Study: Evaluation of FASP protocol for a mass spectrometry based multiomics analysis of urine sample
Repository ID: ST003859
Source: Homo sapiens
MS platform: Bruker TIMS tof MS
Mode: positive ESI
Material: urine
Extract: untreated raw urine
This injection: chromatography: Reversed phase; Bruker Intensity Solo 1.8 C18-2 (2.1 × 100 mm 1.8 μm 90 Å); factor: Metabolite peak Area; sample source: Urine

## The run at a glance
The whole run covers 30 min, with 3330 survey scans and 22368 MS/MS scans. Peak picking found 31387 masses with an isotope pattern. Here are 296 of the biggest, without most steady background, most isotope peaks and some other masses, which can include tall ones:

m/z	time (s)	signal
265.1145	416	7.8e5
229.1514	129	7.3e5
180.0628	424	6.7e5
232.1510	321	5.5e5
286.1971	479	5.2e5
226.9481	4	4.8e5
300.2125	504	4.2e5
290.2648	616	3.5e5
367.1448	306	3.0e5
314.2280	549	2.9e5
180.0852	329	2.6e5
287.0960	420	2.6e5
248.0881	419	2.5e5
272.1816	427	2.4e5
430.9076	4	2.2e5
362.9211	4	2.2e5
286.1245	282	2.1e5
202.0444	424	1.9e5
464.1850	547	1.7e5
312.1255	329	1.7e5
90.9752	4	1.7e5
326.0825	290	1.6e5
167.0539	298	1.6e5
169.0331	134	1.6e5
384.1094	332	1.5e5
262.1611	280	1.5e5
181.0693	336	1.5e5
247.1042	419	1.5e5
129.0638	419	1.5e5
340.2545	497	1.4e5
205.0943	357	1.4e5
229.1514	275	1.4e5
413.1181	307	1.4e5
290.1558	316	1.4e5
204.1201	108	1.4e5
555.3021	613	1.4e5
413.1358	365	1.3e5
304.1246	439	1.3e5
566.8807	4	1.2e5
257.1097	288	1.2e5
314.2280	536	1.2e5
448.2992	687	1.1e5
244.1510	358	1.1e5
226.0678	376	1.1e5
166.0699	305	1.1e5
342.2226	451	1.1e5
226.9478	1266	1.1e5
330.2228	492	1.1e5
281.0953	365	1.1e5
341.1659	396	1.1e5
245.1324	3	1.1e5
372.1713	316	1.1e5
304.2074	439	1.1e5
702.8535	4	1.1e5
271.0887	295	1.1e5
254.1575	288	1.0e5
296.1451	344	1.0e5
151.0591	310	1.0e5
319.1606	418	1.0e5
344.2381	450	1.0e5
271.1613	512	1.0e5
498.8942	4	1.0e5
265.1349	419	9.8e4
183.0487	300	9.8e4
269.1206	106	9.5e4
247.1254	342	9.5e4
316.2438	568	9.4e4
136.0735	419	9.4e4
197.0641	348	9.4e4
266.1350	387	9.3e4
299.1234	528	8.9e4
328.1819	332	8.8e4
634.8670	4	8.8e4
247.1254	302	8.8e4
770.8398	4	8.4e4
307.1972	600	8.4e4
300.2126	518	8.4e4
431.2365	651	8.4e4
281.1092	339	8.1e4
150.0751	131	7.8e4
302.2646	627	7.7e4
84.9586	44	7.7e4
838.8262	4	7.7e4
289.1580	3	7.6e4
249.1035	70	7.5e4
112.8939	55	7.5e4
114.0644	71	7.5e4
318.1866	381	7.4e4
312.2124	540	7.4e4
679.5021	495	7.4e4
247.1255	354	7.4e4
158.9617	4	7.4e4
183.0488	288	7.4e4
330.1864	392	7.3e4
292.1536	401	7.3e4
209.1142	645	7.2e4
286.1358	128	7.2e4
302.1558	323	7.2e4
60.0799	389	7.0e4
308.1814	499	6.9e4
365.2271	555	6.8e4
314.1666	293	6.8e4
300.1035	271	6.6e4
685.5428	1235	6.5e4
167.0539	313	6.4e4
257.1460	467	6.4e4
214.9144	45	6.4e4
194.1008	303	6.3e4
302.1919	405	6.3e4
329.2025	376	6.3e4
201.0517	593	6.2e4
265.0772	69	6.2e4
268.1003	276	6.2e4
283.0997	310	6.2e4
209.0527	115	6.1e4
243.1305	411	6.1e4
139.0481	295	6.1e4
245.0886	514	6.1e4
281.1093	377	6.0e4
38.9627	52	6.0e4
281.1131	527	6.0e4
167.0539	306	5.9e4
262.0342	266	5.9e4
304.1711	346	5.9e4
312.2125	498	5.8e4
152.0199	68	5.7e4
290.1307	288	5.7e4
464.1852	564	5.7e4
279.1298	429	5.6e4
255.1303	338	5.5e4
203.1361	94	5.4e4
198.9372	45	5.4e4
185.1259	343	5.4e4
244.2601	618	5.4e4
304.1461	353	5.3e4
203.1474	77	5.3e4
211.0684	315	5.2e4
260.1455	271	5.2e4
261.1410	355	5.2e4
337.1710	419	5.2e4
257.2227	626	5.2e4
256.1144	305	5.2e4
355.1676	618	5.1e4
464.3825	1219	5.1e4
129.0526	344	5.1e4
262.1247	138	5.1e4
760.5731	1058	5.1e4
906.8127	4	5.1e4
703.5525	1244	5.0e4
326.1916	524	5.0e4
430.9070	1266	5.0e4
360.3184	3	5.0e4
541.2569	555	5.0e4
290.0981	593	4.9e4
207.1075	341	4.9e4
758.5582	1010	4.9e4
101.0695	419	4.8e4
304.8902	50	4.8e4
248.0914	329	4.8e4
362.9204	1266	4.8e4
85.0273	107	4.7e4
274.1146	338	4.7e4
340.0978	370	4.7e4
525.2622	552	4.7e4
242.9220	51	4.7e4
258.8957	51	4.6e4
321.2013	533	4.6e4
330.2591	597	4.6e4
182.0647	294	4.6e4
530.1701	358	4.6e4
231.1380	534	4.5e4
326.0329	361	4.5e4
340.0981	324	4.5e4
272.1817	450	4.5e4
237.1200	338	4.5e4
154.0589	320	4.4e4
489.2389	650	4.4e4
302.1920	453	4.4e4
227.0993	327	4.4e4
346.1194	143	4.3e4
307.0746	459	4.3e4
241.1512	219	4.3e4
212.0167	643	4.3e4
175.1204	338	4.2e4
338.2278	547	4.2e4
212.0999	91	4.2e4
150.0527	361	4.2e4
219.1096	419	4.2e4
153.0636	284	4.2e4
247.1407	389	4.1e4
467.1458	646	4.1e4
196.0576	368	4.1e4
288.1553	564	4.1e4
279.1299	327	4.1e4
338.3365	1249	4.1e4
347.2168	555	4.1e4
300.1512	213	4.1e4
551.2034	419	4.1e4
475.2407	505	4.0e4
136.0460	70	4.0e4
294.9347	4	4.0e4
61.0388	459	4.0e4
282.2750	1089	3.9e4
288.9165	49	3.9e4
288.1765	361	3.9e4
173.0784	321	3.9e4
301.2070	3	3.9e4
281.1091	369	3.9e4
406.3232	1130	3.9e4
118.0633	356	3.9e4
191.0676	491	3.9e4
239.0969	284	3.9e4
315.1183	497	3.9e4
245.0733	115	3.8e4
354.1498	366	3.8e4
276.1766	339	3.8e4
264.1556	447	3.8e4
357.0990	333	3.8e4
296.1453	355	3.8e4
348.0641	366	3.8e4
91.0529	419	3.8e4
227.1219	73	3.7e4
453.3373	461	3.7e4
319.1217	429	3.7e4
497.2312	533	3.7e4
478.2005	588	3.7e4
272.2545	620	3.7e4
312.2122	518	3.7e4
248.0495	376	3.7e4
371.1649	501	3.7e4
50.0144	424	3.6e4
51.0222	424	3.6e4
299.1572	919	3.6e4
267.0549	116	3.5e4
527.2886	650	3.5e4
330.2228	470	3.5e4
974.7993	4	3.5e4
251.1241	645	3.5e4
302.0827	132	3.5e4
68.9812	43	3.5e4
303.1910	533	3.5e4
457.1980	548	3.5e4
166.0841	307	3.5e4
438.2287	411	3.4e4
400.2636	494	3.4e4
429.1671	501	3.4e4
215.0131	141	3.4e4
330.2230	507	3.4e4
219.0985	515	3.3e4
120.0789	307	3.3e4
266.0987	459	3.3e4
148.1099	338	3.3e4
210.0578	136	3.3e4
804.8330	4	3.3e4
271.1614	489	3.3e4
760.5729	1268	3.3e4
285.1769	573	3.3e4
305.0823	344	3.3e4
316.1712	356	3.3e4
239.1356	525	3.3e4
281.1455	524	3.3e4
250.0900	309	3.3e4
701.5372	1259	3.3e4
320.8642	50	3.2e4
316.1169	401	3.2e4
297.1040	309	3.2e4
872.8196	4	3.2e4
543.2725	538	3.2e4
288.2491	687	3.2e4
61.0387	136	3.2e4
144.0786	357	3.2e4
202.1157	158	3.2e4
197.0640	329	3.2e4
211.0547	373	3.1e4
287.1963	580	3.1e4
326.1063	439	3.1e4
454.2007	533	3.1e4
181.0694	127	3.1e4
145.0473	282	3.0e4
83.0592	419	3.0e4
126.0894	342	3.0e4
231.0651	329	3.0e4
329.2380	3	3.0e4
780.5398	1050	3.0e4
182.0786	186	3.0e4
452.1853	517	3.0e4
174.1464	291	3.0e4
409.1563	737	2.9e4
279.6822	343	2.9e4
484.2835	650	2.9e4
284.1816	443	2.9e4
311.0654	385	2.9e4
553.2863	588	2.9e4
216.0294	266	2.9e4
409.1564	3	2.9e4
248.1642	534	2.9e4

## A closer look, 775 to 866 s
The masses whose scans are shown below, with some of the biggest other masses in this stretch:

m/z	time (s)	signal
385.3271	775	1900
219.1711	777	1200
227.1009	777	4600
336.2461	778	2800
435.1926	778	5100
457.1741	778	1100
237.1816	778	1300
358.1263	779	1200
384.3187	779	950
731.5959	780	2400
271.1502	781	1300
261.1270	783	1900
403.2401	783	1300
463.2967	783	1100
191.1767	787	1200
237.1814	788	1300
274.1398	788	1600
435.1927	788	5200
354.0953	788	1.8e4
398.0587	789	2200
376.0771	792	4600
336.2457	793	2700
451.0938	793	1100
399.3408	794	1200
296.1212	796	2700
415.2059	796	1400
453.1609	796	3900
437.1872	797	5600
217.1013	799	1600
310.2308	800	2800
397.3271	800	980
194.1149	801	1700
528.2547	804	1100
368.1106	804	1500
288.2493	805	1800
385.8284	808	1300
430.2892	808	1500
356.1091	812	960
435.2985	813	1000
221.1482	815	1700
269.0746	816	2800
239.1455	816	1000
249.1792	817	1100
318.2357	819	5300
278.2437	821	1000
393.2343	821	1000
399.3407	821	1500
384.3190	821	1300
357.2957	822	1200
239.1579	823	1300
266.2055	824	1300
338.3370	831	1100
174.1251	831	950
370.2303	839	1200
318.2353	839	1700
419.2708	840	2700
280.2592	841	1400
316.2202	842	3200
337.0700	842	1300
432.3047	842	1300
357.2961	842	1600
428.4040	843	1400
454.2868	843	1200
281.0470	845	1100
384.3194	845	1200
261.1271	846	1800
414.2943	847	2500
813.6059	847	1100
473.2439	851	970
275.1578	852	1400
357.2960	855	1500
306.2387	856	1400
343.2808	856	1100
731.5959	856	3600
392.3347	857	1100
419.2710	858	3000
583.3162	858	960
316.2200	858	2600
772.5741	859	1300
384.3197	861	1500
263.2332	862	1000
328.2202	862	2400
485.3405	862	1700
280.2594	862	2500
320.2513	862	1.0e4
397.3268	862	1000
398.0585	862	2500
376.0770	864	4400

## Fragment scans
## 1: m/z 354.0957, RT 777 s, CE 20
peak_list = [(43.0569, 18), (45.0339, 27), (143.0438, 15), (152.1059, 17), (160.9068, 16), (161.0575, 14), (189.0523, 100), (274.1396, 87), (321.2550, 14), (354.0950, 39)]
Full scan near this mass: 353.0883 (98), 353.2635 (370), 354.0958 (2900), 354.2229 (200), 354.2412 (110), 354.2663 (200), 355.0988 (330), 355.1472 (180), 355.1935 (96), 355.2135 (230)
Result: Likely formula C16H19NO6S ([M+H]+, ion C16H20NO6S+). This scan alone may not settle the call.
Peaks: m/z 45.0339 C2H5O+; m/z 152.1059 C9H14NO+; m/z 161.0575 C10H9O2+; m/z 189.0523 C11H9O3+; m/z 274.1396 C16H20NO3+; m/z 354.0950 precursor

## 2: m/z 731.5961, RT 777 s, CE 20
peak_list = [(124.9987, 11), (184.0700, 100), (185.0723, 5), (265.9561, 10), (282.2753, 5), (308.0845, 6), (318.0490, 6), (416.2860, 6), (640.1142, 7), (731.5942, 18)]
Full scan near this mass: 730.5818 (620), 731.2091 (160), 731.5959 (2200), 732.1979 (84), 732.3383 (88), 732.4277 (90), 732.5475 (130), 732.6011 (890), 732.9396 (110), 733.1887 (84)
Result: The ion is C41H84N2O6P+.

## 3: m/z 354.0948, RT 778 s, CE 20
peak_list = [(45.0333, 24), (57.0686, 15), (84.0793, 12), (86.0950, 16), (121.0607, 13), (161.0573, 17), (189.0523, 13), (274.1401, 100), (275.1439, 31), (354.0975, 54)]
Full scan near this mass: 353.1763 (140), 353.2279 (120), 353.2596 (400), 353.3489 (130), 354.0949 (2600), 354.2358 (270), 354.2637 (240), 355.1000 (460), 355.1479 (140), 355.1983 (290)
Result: Likely formula C16H19NO6S ([M+H]+, ion C16H20NO6S+). This scan alone may not settle the call.
Peaks: m/z 45.0333 C2H5O+; m/z 57.0686 C4H9+; m/z 84.0793 C5H10N+; m/z 86.0950 C5H12N+; m/z 161.0573 C10H9O2+; m/z 189.0523 C11H9O3+; m/z 274.1401 C16H20NO3+; m/z 354.0975 precursor

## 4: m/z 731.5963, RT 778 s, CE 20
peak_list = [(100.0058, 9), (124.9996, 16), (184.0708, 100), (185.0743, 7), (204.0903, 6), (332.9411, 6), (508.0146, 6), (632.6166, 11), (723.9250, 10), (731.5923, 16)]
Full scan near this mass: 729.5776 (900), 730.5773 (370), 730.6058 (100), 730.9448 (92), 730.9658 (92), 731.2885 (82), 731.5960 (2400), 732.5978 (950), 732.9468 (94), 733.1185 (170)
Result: Best ion formula, uncertain: C41H84N2O6P+. Likely class: Sphingolipids.
Peaks: m/z 124.9996 C2H6O4P+; m/z 184.0708 C5H15NO4P+

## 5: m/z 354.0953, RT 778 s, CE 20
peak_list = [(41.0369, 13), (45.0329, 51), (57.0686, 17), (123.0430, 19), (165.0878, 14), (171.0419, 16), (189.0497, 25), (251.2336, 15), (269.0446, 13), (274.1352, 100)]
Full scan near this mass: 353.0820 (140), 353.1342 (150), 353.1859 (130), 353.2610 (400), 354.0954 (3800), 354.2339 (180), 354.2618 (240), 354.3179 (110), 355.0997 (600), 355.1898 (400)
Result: The ion is C16H20NO6S+. This scan alone may not settle the call.

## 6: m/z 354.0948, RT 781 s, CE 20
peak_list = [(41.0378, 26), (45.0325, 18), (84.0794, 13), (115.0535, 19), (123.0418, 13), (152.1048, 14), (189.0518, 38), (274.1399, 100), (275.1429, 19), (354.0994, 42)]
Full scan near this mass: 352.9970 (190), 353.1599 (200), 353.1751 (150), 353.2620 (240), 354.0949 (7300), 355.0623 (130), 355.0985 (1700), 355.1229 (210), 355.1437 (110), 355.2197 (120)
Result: Likely formula C16H19NO6S ([M+H]+, ion C16H20NO6S+).
Peaks: m/z 41.0378 C3H5+; m/z 45.0325 C2H5O+; m/z 84.0794 C5H10N+; m/z 115.0535 C9H7+; m/z 123.0418 C7H7O2+; m/z 152.1048 C9H14NO+; m/z 189.0518 C11H9O3+; m/z 274.1399 C16H20NO3+; m/z 354.0994 precursor
Chance of each structure for C16H19NO6S [M+H]+: O=C(C=CC=Cc1ccc(O)c(OS(=O)(=O)O)c1)N1CCCCC1 (in silico), p=0.07; O=C(C=CC=Cc1ccc(OS(=O)(=O)O)c(O)c1)N1CCCCC1 (in silico), p=0.04; not listed, p=0.89

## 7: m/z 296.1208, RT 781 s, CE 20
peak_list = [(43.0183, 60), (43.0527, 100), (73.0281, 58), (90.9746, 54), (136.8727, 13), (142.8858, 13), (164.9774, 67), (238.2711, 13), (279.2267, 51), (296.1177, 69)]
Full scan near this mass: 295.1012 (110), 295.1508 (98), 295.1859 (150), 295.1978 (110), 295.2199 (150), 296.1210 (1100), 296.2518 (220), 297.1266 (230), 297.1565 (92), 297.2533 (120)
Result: Small ions: 73.0281 C3H5O2+, 43.0527 C3H7+, 43.0183 C2H3O+. No confident formula. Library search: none.

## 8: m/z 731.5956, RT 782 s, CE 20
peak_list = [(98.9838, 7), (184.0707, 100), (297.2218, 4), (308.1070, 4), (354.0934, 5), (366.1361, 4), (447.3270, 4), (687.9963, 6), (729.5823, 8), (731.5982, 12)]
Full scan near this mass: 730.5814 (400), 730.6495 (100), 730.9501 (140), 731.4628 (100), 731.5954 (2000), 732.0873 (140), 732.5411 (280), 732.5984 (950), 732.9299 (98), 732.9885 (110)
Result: Best ion formula, uncertain: C41H84N2O6P+.
Peaks: m/z 98.9838 H4O4P+; m/z 184.0707 C5H15NO4P+; m/z 297.2218 C21H29O+; m/z 447.3270 C23H48N2O4P+; m/z 731.5982 precursor

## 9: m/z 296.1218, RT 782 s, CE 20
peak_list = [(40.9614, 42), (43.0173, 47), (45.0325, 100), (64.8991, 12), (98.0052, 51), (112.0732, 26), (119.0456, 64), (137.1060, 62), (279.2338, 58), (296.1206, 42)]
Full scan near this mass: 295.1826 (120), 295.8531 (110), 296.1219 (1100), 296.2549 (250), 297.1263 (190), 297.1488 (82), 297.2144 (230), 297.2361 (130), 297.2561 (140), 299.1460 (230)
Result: Small ions: 45.0325 C2H5O+, 43.0173 C2H3O+. No confident formula. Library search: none.

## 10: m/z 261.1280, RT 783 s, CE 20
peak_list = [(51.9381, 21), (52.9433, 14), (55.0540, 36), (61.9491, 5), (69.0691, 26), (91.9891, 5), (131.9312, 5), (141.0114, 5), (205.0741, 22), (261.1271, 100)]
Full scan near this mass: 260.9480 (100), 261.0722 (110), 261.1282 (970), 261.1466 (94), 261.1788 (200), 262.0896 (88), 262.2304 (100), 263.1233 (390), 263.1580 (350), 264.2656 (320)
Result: Small ions: 69.0691 C5H9+, 55.0540 C4H7+. No confident formula. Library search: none.

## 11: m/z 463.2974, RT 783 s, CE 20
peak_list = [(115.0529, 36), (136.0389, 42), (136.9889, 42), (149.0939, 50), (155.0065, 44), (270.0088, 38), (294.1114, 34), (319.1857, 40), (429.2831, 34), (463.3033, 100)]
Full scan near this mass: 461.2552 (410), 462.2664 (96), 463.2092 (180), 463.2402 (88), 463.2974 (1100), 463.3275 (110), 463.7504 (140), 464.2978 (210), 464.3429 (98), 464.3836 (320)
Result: Best ion formula, uncertain: C25H44NaO6+. This ion alone may not settle the call. Much of the strong signal is not assigned to this ion.

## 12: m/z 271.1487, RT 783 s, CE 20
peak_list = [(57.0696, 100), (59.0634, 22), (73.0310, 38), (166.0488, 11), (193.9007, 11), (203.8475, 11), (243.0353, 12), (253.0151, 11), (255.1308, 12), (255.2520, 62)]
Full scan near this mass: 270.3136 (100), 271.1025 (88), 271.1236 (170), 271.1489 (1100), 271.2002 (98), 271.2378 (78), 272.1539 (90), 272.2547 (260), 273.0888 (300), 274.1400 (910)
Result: Best ion formula, uncertain: C21H19+. Possibly formed in the source. Much of the strong signal is not assigned to this ion.

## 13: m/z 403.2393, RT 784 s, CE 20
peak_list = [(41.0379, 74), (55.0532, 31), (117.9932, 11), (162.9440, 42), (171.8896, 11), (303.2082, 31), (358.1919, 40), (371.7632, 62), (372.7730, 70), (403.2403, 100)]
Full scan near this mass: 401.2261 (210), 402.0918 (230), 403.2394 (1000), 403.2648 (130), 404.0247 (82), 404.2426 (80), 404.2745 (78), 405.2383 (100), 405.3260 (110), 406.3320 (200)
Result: Small ions: 55.0532 C4H7+, 41.0379 C3H5+. No confident formula. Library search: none.

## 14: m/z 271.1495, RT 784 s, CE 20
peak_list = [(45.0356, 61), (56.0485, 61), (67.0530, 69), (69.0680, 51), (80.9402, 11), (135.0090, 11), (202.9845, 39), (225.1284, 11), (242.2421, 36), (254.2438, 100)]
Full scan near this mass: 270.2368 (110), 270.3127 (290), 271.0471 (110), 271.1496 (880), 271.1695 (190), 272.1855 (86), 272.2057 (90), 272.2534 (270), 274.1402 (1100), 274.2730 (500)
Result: Small ions: 69.0680 C5H9+, 56.0485 C3H6N+. No confident formula. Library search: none.

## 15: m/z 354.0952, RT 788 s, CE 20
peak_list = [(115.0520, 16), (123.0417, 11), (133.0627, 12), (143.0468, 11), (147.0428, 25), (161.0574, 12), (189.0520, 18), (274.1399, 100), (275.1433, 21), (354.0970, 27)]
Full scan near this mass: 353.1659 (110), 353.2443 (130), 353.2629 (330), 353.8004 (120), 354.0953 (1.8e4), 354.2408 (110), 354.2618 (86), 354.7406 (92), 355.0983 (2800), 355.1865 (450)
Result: Likely formula C16H19NO6S ([M+H]+, ion C16H20NO6S+).
Peaks: m/z 115.0520 C9H7+; m/z 123.0417 C7H7O2+; m/z 133.0627 C9H9O+; m/z 143.0468 C10H7O+; m/z 147.0428 C9H7O2+; m/z 161.0574 C10H9O2+; m/z 189.0520 C11H9O3+; m/z 274.1399 C16H20NO3+; m/z 354.0970 precursor
Chance of each structure for C16H19NO6S [M+H]+: O=C(C=CC=Cc1ccc(O)c(OS(=O)(=O)O)c1)N1CCCCC1 (in silico), p=0.07; O=C(C=CC=Cc1ccc(OS(=O)(=O)O)c(O)c1)N1CCCCC1 (in silico), p=0.04; not listed, p=0.89

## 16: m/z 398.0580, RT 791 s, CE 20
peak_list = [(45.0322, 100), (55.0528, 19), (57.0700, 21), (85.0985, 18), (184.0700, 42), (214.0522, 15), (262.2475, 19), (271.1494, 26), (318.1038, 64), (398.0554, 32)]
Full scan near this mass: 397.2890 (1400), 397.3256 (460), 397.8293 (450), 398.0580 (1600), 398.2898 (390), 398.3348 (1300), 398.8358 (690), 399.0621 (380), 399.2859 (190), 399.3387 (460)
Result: This mass peaks at the same time as that of scan 1, and together they fit one molecule, C16H19NO6S, as [M+H]+ there and [M+2Na-H]+ here. Going by this scan only: Precursor loses SO3 to 318.1038. Small ions: 57.0700 C4H9+, 55.0528 C4H7+, 45.0322 C2H5O+. No confident formula. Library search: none. The spectrum may be mixed.

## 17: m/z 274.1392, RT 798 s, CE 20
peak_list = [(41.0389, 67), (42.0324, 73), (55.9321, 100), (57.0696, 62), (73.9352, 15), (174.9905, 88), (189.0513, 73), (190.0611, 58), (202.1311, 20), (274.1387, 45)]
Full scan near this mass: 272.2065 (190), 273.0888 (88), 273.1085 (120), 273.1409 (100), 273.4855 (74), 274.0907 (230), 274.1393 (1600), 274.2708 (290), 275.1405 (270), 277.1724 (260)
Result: This mass peaks at the same time as that of scan 1, whose fragments include this mass, so it may be a piece broken off in the ion source. Going by this scan only: Best ion formula, uncertain: C16H20NO3+. Possibly formed in the source.

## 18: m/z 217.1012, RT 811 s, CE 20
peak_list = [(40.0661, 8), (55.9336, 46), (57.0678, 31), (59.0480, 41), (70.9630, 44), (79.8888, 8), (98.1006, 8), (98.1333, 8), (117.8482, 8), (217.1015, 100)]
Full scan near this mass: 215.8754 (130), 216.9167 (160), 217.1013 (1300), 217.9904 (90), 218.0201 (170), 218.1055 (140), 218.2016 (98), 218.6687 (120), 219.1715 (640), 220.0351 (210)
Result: Small ions: 59.0480 C3H7O+, 57.0678 C4H9+. No confident formula. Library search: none.

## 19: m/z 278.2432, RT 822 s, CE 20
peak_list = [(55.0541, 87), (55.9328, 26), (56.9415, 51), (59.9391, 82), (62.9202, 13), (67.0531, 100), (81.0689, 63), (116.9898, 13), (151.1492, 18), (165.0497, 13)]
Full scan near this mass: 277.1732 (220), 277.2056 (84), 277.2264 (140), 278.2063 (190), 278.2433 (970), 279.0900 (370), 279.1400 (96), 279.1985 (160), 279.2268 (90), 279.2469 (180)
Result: Small ions: 55.0541 C4H7+. No confident formula. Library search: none.

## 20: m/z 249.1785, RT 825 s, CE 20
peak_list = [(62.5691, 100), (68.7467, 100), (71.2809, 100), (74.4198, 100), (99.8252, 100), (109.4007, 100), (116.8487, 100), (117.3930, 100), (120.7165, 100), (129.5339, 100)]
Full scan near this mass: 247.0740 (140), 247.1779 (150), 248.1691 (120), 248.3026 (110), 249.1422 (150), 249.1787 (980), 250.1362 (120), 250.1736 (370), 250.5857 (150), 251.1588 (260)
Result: Best ion formula, uncertain: C14H26NaO2+. This ion alone may not settle the call. Much of the strong signal is not assigned to this ion.

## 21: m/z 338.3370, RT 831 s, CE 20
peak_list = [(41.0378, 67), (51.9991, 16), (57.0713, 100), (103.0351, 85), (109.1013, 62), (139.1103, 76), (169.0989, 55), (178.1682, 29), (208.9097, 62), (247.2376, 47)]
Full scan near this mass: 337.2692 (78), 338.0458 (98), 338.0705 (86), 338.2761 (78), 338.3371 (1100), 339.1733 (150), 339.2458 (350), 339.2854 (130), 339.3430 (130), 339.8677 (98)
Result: Small ions: 109.1013 C8H13+, 57.0713 C4H9+, 41.0378 C3H5+. No confident formula. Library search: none.

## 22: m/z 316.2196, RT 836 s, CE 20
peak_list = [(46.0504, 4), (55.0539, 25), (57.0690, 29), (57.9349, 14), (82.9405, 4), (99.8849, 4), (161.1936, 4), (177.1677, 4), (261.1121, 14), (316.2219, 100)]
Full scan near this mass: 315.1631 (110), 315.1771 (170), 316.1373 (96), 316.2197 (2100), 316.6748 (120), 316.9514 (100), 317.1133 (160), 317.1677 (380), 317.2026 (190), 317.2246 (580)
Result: Small ions: 57.0690 C4H9+, 55.0539 C4H7+. No confident formula. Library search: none.

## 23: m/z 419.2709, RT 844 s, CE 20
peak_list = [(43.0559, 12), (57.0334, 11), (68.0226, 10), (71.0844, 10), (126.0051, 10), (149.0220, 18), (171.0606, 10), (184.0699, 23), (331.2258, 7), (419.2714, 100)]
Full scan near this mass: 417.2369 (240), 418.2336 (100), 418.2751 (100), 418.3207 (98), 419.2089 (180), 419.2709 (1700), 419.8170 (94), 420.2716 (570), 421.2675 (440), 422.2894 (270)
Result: Small ions: 71.0844 C5H11+, 57.0334 C3H5O+, 43.0559 C3H7+. No confident formula. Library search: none.

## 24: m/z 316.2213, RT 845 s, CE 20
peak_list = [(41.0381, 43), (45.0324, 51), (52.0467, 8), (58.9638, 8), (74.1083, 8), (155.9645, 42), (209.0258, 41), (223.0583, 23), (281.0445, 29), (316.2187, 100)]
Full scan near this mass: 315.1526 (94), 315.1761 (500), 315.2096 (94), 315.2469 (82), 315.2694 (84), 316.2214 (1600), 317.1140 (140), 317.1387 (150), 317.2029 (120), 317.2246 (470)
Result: Small ions: 45.0324 C2H5O+, 41.0381 C3H5+. No confident formula. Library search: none.

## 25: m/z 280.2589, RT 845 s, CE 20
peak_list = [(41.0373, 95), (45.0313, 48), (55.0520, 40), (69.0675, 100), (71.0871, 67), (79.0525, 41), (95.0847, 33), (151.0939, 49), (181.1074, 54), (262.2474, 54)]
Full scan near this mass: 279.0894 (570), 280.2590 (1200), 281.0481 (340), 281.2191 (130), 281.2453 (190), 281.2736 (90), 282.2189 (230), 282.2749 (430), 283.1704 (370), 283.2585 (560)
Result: Best ion formula, uncertain: C18H34NO+. This scan alone may not settle the call.

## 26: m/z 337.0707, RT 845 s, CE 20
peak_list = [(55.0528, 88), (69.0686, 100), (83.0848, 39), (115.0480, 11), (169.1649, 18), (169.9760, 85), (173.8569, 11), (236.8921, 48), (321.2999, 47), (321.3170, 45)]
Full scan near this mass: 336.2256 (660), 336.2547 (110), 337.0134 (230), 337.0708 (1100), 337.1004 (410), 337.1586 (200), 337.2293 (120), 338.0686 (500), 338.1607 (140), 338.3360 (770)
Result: Best ion formula, uncertain: C16H17O6S+. This ion alone may not settle the call. Much of the strong signal is not assigned to this ion. The spectrum may be mixed.

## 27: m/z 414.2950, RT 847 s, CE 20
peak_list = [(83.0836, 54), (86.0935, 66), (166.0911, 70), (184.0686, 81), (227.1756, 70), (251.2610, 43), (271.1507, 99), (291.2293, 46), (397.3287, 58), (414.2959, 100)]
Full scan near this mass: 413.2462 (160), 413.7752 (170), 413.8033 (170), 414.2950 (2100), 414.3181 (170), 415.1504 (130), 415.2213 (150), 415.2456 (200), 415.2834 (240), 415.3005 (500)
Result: Best ion formula, uncertain: C26H40NO3+. This ion alone may not settle the call. Much of the strong signal is not assigned to this ion.

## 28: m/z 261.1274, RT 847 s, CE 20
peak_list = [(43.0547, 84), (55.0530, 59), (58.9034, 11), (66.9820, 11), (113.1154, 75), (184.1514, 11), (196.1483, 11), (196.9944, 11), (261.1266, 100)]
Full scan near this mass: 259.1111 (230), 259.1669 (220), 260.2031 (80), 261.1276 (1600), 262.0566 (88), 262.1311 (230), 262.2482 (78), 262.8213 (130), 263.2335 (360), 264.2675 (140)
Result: Small ions: 55.0530 C4H7+, 43.0547 C3H7+. No confident formula. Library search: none.

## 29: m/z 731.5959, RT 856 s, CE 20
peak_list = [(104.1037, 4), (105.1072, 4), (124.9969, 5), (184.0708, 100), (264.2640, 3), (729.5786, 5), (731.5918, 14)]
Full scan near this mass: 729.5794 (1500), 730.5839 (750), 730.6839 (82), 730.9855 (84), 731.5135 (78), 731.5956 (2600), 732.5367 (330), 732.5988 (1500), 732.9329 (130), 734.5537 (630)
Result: The ion is C41H84N2O6P+. Likely class: Sphingolipids.
Peaks: m/z 124.9969 C4HN2O3+; m/z 184.0708 C5H15NO4P+

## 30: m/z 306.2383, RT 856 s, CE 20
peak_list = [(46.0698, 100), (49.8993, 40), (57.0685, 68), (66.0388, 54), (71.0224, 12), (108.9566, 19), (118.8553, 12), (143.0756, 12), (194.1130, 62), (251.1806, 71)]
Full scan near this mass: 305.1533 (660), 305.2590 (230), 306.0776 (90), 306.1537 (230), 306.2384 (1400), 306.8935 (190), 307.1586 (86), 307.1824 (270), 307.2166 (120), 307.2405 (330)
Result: Small ions: 71.0224 C2H3N2O+, 57.0685 C4H9+. No confident formula. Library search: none.

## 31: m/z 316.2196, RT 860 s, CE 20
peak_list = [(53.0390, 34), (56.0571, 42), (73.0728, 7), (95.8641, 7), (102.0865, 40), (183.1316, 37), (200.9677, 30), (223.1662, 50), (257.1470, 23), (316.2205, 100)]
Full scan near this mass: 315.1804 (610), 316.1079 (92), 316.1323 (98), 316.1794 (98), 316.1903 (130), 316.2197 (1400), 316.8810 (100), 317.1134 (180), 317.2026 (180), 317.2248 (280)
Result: Precursor loses C3H9N to 257.1470. Small ions: 53.0390 C4H5+. No confident formula. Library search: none.

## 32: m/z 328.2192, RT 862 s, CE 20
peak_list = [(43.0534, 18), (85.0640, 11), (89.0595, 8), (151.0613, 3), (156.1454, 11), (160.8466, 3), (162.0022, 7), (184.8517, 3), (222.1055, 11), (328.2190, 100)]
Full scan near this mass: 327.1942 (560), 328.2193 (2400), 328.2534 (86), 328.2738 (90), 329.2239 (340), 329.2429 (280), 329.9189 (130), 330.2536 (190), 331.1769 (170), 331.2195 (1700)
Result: Small ions: 89.0595 C4H9O2+, 43.0534 C3H7+. Commonly read as 89.0595 (polyethylene glycol unit), though other structures fit. No confident formula. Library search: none.

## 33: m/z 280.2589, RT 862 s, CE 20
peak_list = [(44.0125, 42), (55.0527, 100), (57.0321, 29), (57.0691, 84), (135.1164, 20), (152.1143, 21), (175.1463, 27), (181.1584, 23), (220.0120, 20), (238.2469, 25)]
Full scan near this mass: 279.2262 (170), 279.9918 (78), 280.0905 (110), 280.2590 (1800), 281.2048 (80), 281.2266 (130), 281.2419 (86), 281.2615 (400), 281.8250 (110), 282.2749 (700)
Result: Best ion formula, uncertain: C18H34NO+. This scan alone may not settle the call.
Peaks: m/z 44.0125 CH2NO+; m/z 55.0527 C4H7+; m/z 57.0321 C3H5O+; m/z 57.0691 C4H9+; m/z 135.1164 C10H15+; m/z 181.1584 C12H21O+

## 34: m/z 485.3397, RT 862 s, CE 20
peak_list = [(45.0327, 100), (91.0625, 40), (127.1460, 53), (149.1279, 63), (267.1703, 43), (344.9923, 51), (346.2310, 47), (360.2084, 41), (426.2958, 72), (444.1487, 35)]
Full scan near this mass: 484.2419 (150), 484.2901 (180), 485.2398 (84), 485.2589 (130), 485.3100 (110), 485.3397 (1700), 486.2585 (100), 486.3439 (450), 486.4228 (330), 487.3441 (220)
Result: Small ions: 127.1460 C9H19+, 45.0327 C2H5O+. No confident formula. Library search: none.

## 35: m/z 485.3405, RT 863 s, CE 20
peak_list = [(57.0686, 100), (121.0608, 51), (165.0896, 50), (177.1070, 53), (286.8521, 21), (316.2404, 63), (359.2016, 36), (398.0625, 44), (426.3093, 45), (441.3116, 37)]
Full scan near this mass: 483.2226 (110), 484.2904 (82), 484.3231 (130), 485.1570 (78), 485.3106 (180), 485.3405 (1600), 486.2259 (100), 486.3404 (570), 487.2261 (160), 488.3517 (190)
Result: Small ions: 57.0686 C4H9+. No confident formula. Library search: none.

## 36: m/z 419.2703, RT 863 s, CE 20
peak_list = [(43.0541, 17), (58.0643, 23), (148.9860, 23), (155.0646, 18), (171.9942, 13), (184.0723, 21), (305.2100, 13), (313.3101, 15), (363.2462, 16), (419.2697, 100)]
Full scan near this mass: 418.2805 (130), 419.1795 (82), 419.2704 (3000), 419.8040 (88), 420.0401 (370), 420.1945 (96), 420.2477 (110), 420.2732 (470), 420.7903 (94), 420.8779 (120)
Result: Small ions: 58.0643 C3H8N+, 43.0541 C3H7+. No confident formula. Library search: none.

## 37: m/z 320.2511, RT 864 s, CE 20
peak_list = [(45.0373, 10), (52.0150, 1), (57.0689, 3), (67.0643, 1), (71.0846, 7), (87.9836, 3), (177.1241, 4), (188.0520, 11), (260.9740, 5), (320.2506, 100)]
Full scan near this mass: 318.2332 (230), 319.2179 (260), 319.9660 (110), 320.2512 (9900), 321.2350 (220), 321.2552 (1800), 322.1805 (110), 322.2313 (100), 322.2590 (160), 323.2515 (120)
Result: Small ions: 71.0846 C5H11+, 57.0689 C4H9+. No confident formula. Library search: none.

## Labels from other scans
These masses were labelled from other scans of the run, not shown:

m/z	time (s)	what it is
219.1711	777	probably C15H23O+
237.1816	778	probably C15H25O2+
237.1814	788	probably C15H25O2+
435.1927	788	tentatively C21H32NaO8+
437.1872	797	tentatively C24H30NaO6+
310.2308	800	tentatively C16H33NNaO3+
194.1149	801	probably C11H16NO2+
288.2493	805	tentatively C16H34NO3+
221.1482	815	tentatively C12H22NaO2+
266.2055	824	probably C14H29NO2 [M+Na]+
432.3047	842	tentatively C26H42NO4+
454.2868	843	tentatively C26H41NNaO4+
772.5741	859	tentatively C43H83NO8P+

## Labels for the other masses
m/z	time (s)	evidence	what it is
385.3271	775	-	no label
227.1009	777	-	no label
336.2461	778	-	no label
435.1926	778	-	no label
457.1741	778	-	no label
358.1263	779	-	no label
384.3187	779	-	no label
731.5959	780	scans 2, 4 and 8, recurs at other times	probably C41H84N2O6P+ (perhaps background, or a peak's tail)
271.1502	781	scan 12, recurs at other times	tentatively C21H19+ (the spectrum may be mixed) (perhaps background, or a peak's tail)
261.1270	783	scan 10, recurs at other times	no label (perhaps background, or a peak's tail)
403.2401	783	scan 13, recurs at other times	no label (perhaps background, or a peak's tail)
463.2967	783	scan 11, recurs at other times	tentatively C25H44NaO6+ (the spectrum may be mixed) (perhaps background, or a peak's tail)
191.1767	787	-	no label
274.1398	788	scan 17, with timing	C16H20NO3+, probably an in-source fragment of the molecule that gives 354.0953 (C16H19NO6S)
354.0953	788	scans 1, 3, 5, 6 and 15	probably C16H19NO6S [M+H]+
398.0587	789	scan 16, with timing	probably [M+2Na-H]+ of the molecule that gives 354.0953 (C16H19NO6S)
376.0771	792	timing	probably [M+Na]+ of the molecule that gives 354.0953 (C16H19NO6S)
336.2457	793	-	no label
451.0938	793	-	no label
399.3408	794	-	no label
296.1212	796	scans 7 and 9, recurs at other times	no label (perhaps background, or a peak's tail)
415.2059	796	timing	probably [M+H]+ of the molecule that gives 437.1872 (tentatively C24H30O6)
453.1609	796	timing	probably [M+K]+ of the molecule that gives 437.1872 (tentatively C24H30O6)
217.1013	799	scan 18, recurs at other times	no label (perhaps background, or a peak's tail)
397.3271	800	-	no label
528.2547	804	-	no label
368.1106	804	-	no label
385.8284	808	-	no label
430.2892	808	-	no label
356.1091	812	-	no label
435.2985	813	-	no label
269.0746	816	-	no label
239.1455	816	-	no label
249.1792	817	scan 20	tentatively C14H26NaO2+ (the spectrum may be mixed)
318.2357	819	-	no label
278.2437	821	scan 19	no label
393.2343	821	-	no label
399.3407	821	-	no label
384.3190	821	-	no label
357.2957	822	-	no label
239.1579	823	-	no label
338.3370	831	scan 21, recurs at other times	no label (perhaps background, or a peak's tail)
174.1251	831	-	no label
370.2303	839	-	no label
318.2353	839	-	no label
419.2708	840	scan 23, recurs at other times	no label (perhaps background, or a peak's tail)
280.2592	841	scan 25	tentatively C18H34NO+
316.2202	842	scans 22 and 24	no label
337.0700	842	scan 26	tentatively C16H17O6S+ (the spectrum may be mixed)
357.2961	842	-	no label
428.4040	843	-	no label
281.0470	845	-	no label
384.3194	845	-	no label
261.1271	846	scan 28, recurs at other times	no label (perhaps background, or a peak's tail)
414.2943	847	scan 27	tentatively C26H40NO3+ (the spectrum may be mixed)
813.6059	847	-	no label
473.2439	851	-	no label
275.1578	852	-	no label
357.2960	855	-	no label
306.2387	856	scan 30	no label
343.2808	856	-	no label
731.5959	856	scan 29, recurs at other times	C41H84N2O6P+ (perhaps background, or a peak's tail)
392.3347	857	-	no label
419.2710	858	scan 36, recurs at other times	no label (perhaps background, or a peak's tail)
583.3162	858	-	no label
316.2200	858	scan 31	no label
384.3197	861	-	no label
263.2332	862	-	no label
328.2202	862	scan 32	no label
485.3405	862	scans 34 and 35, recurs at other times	no label (perhaps background, or a peak's tail)
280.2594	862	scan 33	tentatively C18H34NO+
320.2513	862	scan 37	no label
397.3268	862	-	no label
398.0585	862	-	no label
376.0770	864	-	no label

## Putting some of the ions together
- At 788 s, 4 masses probably come from one molecule, C16H19NO6S: 354.0953 [M+H]+, 376.0771 [M+Na]+, 398.0587 [M+2Na-H]+ and 274.1398 fragment.
- At 797 s, 3 masses probably come from one molecule, C24H30O6: 437.1872 [M+Na]+, 415.2059 [M+H]+ and 453.1609 [M+K]+.